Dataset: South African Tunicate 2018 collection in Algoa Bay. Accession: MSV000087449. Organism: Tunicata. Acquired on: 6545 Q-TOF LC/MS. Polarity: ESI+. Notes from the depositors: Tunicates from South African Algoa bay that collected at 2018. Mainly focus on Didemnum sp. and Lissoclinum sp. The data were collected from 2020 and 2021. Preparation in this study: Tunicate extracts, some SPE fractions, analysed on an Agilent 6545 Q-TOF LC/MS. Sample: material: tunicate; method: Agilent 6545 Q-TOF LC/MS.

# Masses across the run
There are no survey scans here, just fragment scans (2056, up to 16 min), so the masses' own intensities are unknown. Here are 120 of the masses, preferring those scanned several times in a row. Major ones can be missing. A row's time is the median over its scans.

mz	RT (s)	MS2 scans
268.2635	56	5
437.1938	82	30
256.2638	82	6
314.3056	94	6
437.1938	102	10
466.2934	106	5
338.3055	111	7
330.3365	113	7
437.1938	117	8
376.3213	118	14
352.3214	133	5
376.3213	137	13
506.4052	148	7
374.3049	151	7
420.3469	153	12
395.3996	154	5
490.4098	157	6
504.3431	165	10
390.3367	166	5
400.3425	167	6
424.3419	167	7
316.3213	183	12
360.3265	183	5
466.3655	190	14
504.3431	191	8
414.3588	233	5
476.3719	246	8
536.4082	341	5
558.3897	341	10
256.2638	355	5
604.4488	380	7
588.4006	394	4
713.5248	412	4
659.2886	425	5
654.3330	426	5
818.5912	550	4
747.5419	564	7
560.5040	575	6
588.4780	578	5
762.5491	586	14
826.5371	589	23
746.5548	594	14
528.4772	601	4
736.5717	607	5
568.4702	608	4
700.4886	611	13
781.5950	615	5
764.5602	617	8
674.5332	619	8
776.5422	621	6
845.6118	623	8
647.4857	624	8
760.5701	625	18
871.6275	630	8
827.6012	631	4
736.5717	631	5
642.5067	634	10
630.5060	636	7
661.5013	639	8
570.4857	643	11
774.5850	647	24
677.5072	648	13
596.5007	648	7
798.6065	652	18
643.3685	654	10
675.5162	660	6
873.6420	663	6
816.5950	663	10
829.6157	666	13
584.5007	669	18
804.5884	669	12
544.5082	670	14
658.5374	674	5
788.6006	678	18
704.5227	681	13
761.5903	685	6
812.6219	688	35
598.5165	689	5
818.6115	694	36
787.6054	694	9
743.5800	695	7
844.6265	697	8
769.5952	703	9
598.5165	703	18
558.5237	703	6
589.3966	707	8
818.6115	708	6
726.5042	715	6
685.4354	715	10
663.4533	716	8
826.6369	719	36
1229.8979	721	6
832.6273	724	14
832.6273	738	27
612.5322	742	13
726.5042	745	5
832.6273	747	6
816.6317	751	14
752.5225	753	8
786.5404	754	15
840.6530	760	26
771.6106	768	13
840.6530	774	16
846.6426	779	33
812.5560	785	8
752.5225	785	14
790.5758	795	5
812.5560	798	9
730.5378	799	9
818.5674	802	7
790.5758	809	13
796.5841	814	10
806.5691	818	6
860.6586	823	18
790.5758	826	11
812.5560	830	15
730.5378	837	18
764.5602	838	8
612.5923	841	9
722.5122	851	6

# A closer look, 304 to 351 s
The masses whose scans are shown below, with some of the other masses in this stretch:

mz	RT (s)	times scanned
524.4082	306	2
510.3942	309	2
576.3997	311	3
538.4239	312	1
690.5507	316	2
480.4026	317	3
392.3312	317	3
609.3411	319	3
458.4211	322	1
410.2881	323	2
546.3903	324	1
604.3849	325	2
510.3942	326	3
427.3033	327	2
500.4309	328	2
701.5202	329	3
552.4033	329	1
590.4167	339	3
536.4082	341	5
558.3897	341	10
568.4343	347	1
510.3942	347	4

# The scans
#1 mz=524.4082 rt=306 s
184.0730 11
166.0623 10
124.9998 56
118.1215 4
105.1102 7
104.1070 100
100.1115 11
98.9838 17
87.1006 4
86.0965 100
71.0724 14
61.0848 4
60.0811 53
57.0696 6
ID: Composition C27H59NO6P+; not identified further. Class: Glycerophospholipids.
Peak formulas, by exact mass:
  m/z 166.0623 C5H13NO3P+
  m/z 124.9998 C2H6O4P+
  m/z 104.1070 C5H14NO+
  m/z 100.1115 C6H14N+
  m/z 98.9838 H4O4P+
  m/z 86.0965 C5H12N+
  m/z 60.0811 C3H10N+
  m/z 57.0696 C4H9+

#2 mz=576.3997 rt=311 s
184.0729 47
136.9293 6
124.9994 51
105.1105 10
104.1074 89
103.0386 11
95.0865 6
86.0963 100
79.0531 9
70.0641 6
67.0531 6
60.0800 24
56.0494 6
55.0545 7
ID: Ion C30H59NO7P+, likely [M+H]+ of C30H58NO7P; structure open. Class: Glycerophospholipids.
Peak formulas, by exact mass:
  m/z 124.9994 C2H6O4P+
  m/z 104.1074 C5H14NO+
  m/z 103.0386 C4H7O3+
  m/z 86.0963 C5H12N+
  m/z 79.0531 C6H7+
  m/z 70.0641 C4H8N+
  m/z 67.0531 C5H7+
  m/z 60.0800 C3H10N+
  m/z 56.0494 C3H6N+
  m/z 55.0545 C4H7+

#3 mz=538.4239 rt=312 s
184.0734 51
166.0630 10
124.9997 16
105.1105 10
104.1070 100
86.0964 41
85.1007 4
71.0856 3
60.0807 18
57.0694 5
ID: Ion C28H61NO6P+, likely [M+H]+ of C28H60NO6P; structure open.
Peak formulas, by exact mass:
  m/z 166.0630 C5H13NO3P+
  m/z 124.9997 C2H6O4P+
  m/z 104.1070 C5H14NO+
  m/z 86.0964 C5H12N+
  m/z 85.1007 C6H13+
  m/z 60.0807 C3H10N+
  m/z 57.0694 C4H9+

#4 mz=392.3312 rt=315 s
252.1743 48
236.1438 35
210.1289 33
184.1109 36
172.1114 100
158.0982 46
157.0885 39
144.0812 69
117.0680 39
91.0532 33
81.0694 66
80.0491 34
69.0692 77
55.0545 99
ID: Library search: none. Formula candidates: C28H42N+ 0.74. If C28H42N+: peaks explained: 252.1743 C18H22N+, 236.1438 C17H18N+, 184.1109 C13H14N+, 172.1114 C12H14N+, 144.0812 C10H10N+, 91.0532 C7H7+, 81.0694 C6H9+, 80.0491 C5H6N+, 69.0692 C5H9+, 55.0545 C4H7+.

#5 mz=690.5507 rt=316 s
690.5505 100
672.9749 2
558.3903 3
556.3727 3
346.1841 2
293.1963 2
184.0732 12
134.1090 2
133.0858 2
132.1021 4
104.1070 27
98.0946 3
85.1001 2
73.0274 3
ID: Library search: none. Formula candidates: C38H76NO9+ 0.57. The first would be C38H75NO9 as [M+H]+. If C38H76NO9+: assigned ions: 346.1841 C16H28NO7+, 293.1963 C14H29O6+, 132.1021 C6H14NO2+, 104.1070 C5H14NO+, 85.1001 C6H13+, 73.0274 C3H5O2+.

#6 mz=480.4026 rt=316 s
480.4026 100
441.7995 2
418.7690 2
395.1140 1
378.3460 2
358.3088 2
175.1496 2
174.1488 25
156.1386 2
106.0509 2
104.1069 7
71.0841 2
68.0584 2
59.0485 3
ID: Ion formula probably C29H54NO4+. This scan alone may not settle the call.
Peak formulas, by exact mass:
  m/z 480.4026 C29H54NO4+ (precursor)
  m/z 174.1488 C9H20NO2+
  m/z 156.1386 C9H18NO+
  m/z 104.1069 C5H14NO+
  m/z 59.0485 C3H7O+

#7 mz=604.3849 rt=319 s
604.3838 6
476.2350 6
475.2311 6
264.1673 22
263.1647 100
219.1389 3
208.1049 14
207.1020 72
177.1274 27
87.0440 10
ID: Likely Cc1cc(CCC(=O)OCCOCCOCCOC(=O)CCc2cc(C)c(O)c(C(C)(C)C)c2)cc(C(C)(C)C)c1O (C34H50O8, [M+NH4]+). Class: Benzene and substituted derivatives.
Chance of each structure for C34H50O8 [M+NH4]+:
  Cc1cc(CCC(=O)OCCOCCOCCOC(=O)CCc2cc(C)c(O)c(C(C)(C)C)c2)cc(C(C)(C)C)c1O (74%)
  Cc1cc(O)c(C(C)(C)C)cc1CCC(=O)OCCOCCOCCOC(=O)CCc1cc(C(C)(C)C)c(O)cc1C (5%)
  something else (21%)
Peak formulas, by exact mass:
  m/z 604.3838 C34H54NO8+ (precursor)
  m/z 475.2311 C26H35O8+
  m/z 263.1647 C16H23O3+ from *CCOC(=O)CCc1cc(C)c(O)c(C(C)(C)C)c1
  m/z 207.1020 C12H15O3+
  m/z 177.1274 C12H17O+ from *Cc1cc(C)c(O)c(C(C)(C)C)c1
  m/z 87.0440 C4H7O2+

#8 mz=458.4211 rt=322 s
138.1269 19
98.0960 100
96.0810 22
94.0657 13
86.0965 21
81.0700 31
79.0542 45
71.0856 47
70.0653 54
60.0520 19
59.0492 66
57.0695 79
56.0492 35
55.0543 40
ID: Ion C27H56NO4+, likely [M+H]+ of C27H55NO4; structure open. This scan alone may not settle the call.
Peak formulas, by exact mass:
  m/z 138.1269 C9H16N+
  m/z 98.0960 C6H12N+
  m/z 96.0810 C6H10N+
  m/z 94.0657 C6H8N+
  m/z 86.0965 C5H12N+
  m/z 81.0700 C6H9+
  m/z 79.0542 C6H7+
  m/z 71.0856 C5H11+
  m/z 70.0653 C4H8N+
  m/z 59.0492 C3H7O+
  m/z 57.0695 C4H9+
  m/z 56.0492 C3H6N+
  m/z 55.0543 C4H7+

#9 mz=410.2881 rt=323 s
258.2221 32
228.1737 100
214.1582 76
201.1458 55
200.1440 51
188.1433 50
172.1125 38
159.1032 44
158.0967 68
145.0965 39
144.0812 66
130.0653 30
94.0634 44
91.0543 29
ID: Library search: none. No confident formula. By mass alone: 172.1125 C12H14N+, 158.0967 C11H12N+, 145.0965 C6H13N2O2+, 130.0653 C9H8N+, 91.0543 C7H7+.

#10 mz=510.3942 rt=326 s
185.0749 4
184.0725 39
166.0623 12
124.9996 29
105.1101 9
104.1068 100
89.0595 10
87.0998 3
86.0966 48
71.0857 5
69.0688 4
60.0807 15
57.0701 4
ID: Lipid LPC O-18:0 (C26H56NO6P, [M+H]+), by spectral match.
Peak formulas, by exact mass:
  m/z 124.9996 C2H6O4P+
  m/z 104.1068 C5H14NO+
  m/z 86.0966 C5H12N+
  m/z 71.0857 C5H11+
  m/z 60.0807 C3H10N+
  m/z 57.0701 C4H9+

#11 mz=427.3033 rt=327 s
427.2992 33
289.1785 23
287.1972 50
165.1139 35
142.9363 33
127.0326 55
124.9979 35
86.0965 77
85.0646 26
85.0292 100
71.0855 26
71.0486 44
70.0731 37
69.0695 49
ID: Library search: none. No confident formula. By mass alone: 86.0965 C5H12N+, 85.0646 C5H9O+, 71.0855 C5H11+, 69.0695 C5H9+.

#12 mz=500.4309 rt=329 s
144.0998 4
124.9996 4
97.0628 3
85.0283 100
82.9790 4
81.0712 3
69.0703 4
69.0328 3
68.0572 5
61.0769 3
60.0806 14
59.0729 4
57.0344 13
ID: Level 3: CAR 22:0;O | C29H57NO5 | [M+H]+.
Peak formulas, by exact mass:
  m/z 85.0283 C4H5O2+
  m/z 60.0806 C3H10N+

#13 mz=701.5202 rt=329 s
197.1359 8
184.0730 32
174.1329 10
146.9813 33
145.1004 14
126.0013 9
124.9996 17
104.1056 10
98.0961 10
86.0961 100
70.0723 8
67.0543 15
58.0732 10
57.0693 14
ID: Tentatively the lipid SM 31:0;O3 (C36H75N2O7P, [M+Na]+).
Peak formulas, by exact mass:
  m/z 146.9813 C2H5NaO4P+
  m/z 145.1004 C11H13+
  m/z 104.1056 C5H14NO+
  m/z 98.0961 C6H12N+
  m/z 86.0961 C5H12N+
  m/z 67.0543 C5H7+
  m/z 57.0693 C4H9+

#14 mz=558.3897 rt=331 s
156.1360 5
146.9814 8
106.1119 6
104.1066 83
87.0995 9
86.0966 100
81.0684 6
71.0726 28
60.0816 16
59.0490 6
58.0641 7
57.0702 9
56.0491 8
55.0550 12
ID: Ion C28H58NNaO6P+, likely [M+Na]+ of C28H58NO6P; structure open.
Peak formulas, by exact mass:
  m/z 146.9814 C2H5NaO4P+
  m/z 104.1066 C5H14NO+
  m/z 86.0966 C5H12N+
  m/z 59.0490 C3H7O+
  m/z 58.0641 C3H8N+
  m/z 57.0702 C4H9+
  m/z 56.0491 C3H6N+
  m/z 55.0550 C4H7+

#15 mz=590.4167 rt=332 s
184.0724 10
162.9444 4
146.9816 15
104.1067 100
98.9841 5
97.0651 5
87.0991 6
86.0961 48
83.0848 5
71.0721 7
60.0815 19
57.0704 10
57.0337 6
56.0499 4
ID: Ion C29H62NNaO7P+, likely [M+Na]+ of C29H62NO7P; structure open. Class: Glycerophospholipids. This scan alone may not settle the call.
Chance of each structure:
  CCCCCCCCCCCCCCCCCCC(COCC(O)COP(=O)([O-])OCC[N+](C)(C)C)OC as [M+Na]+ (in silico) (7%)
  CCCCCCCCCCCCCCCCCCOCC(OC)C(COP(=O)(O)OCC[N+](C)(C)C)OC as [M+Na]+ (6%)
  something else (87%)
Peak formulas, by exact mass:
  m/z 146.9816 C2H5NaO4P+
  m/z 104.1067 C5H14NO+
  m/z 97.0651 C6H9O+
  m/z 86.0961 C5H12N+
  m/z 83.0848 C6H11+
  m/z 60.0815 C3H10N+
  m/z 57.0704 C4H9+
  m/z 57.0337 C3H5O+
  m/z 56.0499 C3H6N+

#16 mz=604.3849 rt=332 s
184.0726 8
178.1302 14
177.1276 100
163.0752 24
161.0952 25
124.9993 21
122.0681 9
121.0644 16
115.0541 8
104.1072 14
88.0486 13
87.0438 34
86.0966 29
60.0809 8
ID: Ion formula probably C34H54NO8+.
Peak formulas, by exact mass:
  m/z 177.1276 C12H17O+
  m/z 163.0752 C10H11O2+
  m/z 161.0952 C11H13O+
  m/z 121.0644 C8H9O+
  m/z 115.0541 C9H7+
  m/z 87.0438 C4H7O2+

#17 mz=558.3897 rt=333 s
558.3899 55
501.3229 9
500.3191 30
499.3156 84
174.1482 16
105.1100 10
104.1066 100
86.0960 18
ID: Ion C28H58NNaO6P+, likely [M+Na]+ of C28H58NO6P; structure open. Class: Glycerophospholipids.
Peak formulas, by exact mass:
  m/z 558.3899 C28H58NNaO6P+ (precursor)
  m/z 499.3156 C25H49NaO6P+ (C3H9N lost)
  m/z 174.1482 C9H20NO2+
  m/z 104.1066 C5H14NO+
  m/z 86.0960 C5H12N+

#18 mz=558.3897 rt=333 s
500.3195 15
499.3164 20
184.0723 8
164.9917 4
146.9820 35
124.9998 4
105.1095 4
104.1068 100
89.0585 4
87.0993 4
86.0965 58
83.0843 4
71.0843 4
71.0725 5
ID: Ion C28H58NNaO6P+, likely [M+Na]+ of C28H58NO6P; structure open. Class: Glycerophospholipids.
Peak formulas, by exact mass:
  m/z 499.3164 C25H49NaO6P+ (C3H9N lost)
  m/z 164.9917 C2H7NaO5P+
  m/z 146.9820 C2H5NaO4P+
  m/z 104.1068 C5H14NO+
  m/z 86.0965 C5H12N+

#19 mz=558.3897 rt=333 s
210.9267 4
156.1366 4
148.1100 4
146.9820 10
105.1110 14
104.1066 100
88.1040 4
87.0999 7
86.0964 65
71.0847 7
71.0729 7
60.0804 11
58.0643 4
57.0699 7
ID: Ion C28H58NNaO6P+, likely [M+Na]+ of C28H58NO6P; structure open. Class: Glycerophospholipids.
Peak formulas, by exact mass:
  m/z 146.9820 C2H5NaO4P+
  m/z 104.1066 C5H14NO+
  m/z 86.0964 C5H12N+
  m/z 71.0847 C5H11+
  m/z 60.0804 C3H10N+
  m/z 57.0699 C4H9+

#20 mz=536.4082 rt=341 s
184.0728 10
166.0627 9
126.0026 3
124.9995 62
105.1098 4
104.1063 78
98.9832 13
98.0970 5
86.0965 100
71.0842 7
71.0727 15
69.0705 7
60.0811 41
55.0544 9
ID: Comes out with scan 14, and together they fit one molecule, C28H58NO6P, as [M+Na]+ there and [M+H]+ here. The ion is then C28H59NO6P+.
Chance of each structure for C28H58NO6P [M+H]+:
  CCCCCCCCCCCCCCCCCCOCC(CP(=O)([O-])OCC[N+](C)(C)C)OC(C)=O (6%)
  CCCCCCCCCCCCC=CCCCCCOCC(COP(=O)([O-])OCC[N+](C)(C)C)OC (5%)
  something else (89%)
Peak formulas, by exact mass:
  m/z 166.0627 C5H13NO3P+
  m/z 124.9995 C2H6O4P+
  m/z 104.1063 C5H14NO+
  m/z 98.9832 H4O4P+
  m/z 98.0970 C6H12N+
  m/z 86.0965 C5H12N+
  m/z 69.0705 C5H9+
  m/z 60.0811 C3H10N+
  m/z 55.0544 C4H7+

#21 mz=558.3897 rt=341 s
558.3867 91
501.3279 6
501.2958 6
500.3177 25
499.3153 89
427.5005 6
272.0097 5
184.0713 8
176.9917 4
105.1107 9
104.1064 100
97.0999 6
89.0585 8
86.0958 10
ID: Probably LPC O-20:1, C28H58NO6P, as [M+Na]+. This scan alone may not settle the call.
Peak formulas, by exact mass:
  m/z 558.3867 C28H58NNaO6P+ (precursor)
  m/z 501.3279 C25H51NaO6P+ (C3H7N lost)
  m/z 499.3153 C25H49NaO6P+ (C3H9N lost)
  m/z 176.9917 C3H7NaO5P+
  m/z 104.1064 C5H14NO+
  m/z 97.0999 C7H13+
  m/z 86.0958 C5H12N+

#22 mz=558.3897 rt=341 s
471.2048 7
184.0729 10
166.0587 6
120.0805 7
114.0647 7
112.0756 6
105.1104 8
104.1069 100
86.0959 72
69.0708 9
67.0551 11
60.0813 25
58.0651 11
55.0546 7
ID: Ion C28H58NNaO6P+, likely [M+Na]+ of C28H58NO6P; structure open. Class: Glycerophospholipids.
Peak formulas, by exact mass:
  m/z 120.0805 C8H10N+
  m/z 112.0756 C6H10NO+
  m/z 104.1069 C5H14NO+
  m/z 86.0959 C5H12N+
  m/z 60.0813 C3H10N+
  m/z 58.0651 C3H8N+
  m/z 55.0546 C4H7+

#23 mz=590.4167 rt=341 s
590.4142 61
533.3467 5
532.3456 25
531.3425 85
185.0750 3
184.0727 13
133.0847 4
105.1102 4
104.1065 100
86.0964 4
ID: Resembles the [M+Na]+ spectrum of LPC O-18:0 (m/z 532.3737); the precursor differs by +C3H6O. So [M+Na]+ of C29H62NO7P. Treat the relationship as a lead only.
Peak formulas, by exact mass:
  m/z 590.4142 C29H62NNaO7P+ (precursor)
  m/z 531.3425 C26H53NaO7P+ (C3H9N lost)
  m/z 104.1065 C5H14NO+
  m/z 86.0964 C5H12N+

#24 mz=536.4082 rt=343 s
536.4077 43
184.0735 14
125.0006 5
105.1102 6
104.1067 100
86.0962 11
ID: Comes out with scan 21, and together they fit one molecule, C28H58NO6P, as [M+Na]+ there and [M+H]+ here. Probably LPC O-20:1, C28H58NO6P, as [M+H]+.
Peak formulas, by exact mass:
  m/z 536.4077 C28H59NO6P+ (precursor)
  m/z 104.1067 C5H14NO+
  m/z 86.0962 C5H12N+

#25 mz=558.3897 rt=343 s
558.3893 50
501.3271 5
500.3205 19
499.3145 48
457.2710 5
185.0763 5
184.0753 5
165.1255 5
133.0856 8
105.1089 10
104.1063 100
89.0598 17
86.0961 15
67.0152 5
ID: Ion C28H58NNaO6P+, likely [M+Na]+ of C28H58NO6P; structure open.
Peak formulas, by exact mass:
  m/z 558.3893 C28H58NNaO6P+ (precursor)
  m/z 501.3271 C25H51NaO6P+ (C3H7N lost)
  m/z 499.3145 C25H49NaO6P+ (C3H9N lost)
  m/z 104.1063 C5H14NO+
  m/z 86.0961 C5H12N+
  m/z 67.0152 C2H4NaO+

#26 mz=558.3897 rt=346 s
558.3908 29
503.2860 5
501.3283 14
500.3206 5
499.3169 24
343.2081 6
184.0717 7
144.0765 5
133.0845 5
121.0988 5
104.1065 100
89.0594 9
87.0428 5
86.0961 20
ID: Probably LPC O-20:1, C28H58NO6P, as [M+Na]+.
Peak formulas, by exact mass:
  m/z 558.3908 C28H58NNaO6P+ (precursor)
  m/z 501.3283 C25H51NaO6P+ (C3H7N lost)
  m/z 499.3169 C25H49NaO6P+ (C3H9N lost)
  m/z 104.1065 C5H14NO+
  m/z 87.0428 C4H7O2+
  m/z 86.0961 C5H12N+

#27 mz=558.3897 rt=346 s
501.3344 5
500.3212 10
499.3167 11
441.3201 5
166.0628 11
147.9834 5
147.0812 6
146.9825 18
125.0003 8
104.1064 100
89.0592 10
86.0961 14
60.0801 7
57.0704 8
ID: Probably LPC O-20:1, C28H58NO6P, as [M+Na]+.
Peak formulas, by exact mass:
  m/z 499.3167 C25H49NaO6P+ (C3H9N lost)
  m/z 104.1064 C5H14NO+
  m/z 86.0961 C5H12N+
  m/z 60.0801 C3H10N+
  m/z 57.0704 C4H9+

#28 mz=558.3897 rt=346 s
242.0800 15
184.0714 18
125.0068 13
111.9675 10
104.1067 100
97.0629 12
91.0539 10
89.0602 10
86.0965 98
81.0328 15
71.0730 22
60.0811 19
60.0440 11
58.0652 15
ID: Ion C28H58NNaO6P+, likely [M+Na]+ of C28H58NO6P; structure open. Class: Glycerophospholipids.
Peak formulas, by exact mass:
  m/z 104.1067 C5H14NO+
  m/z 97.0629 C4H10NaO+
  m/z 91.0539 C7H7+
  m/z 86.0965 C5H12N+
  m/z 81.0328 C5H5O+
  m/z 60.0811 C3H10N+
  m/z 60.0440 C2H6NO+
  m/z 58.0652 C3H8N+

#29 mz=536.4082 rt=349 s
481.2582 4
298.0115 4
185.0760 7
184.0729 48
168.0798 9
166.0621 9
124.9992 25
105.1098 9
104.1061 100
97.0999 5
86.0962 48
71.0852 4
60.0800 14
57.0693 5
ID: Elutes with scan 21, and together they fit one molecule, C28H58NO6P, as [M+Na]+ there and [M+H]+ here. So this ion is probably C28H59NO6P+.
Chance of each structure for C28H58NO6P [M+H]+:
  CCCCCCCCCCCCCCCCCCOCC(CP(=O)([O-])OCC[N+](C)(C)C)OC(C)=O (6%)
  CCCCCCCCCCCCC=CCCCCCOCC(COP(=O)([O-])OCC[N+](C)(C)C)OC (5%)
  something else (89%)
Peak formulas, by exact mass:
  m/z 168.0798 C12H10N+
  m/z 166.0621 C5H13NO3P+
  m/z 124.9992 C2H6O4P+
  m/z 104.1061 C5H14NO+
  m/z 97.0999 C7H13+
  m/z 86.0962 C5H12N+
  m/z 71.0852 C5H11+
  m/z 60.0800 C3H10N+
  m/z 57.0693 C4H9+

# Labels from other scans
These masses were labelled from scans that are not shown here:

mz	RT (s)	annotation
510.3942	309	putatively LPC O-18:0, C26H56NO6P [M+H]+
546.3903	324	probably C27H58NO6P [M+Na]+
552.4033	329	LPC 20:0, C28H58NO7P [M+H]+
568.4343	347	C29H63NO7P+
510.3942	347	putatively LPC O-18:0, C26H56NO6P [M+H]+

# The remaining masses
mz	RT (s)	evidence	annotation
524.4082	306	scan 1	C27H59NO6P+
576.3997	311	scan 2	probably C30H58NO7P [M+H]+
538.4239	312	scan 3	probably C28H60NO6P [M+H]+
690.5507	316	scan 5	not assigned
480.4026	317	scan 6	tentatively C29H54NO4+
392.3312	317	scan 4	not assigned
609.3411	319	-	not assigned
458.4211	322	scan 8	probably C27H55NO4 [M+H]+
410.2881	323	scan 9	not assigned
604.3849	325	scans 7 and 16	likely Cc1cc(CCC(=O)OCCOCCOCCOC(=O)CCc2cc(C)c(O)c(C(C)(C)C)c2)cc(C(C)(C)C)c1O, C34H50O8 [M+NH4]+, usually a lab contaminant
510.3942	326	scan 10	putatively LPC O-18:0, C26H56NO6P [M+H]+
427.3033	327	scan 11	not assigned
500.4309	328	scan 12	CAR 22:0;O, C29H57NO5 [M+H]+
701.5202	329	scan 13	tentatively SM 31:0;O3, C36H75N2O7P [M+Na]+
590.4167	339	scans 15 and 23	probably C29H62NO7P [M+Na]+
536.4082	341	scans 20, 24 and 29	likely LPC O-20:1, C28H58NO6P [M+H]+
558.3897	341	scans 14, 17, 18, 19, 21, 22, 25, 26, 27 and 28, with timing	probably [M+Na]+ of the molecule that gives 536.4082 (likely LPC O-20:1)

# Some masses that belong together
- At 341 s, 2 masses probably come from one molecule, likely LPC O-20:1 (C28H58NO6P): 536.4082 [M+H]+ and 558.3897 [M+Na]+.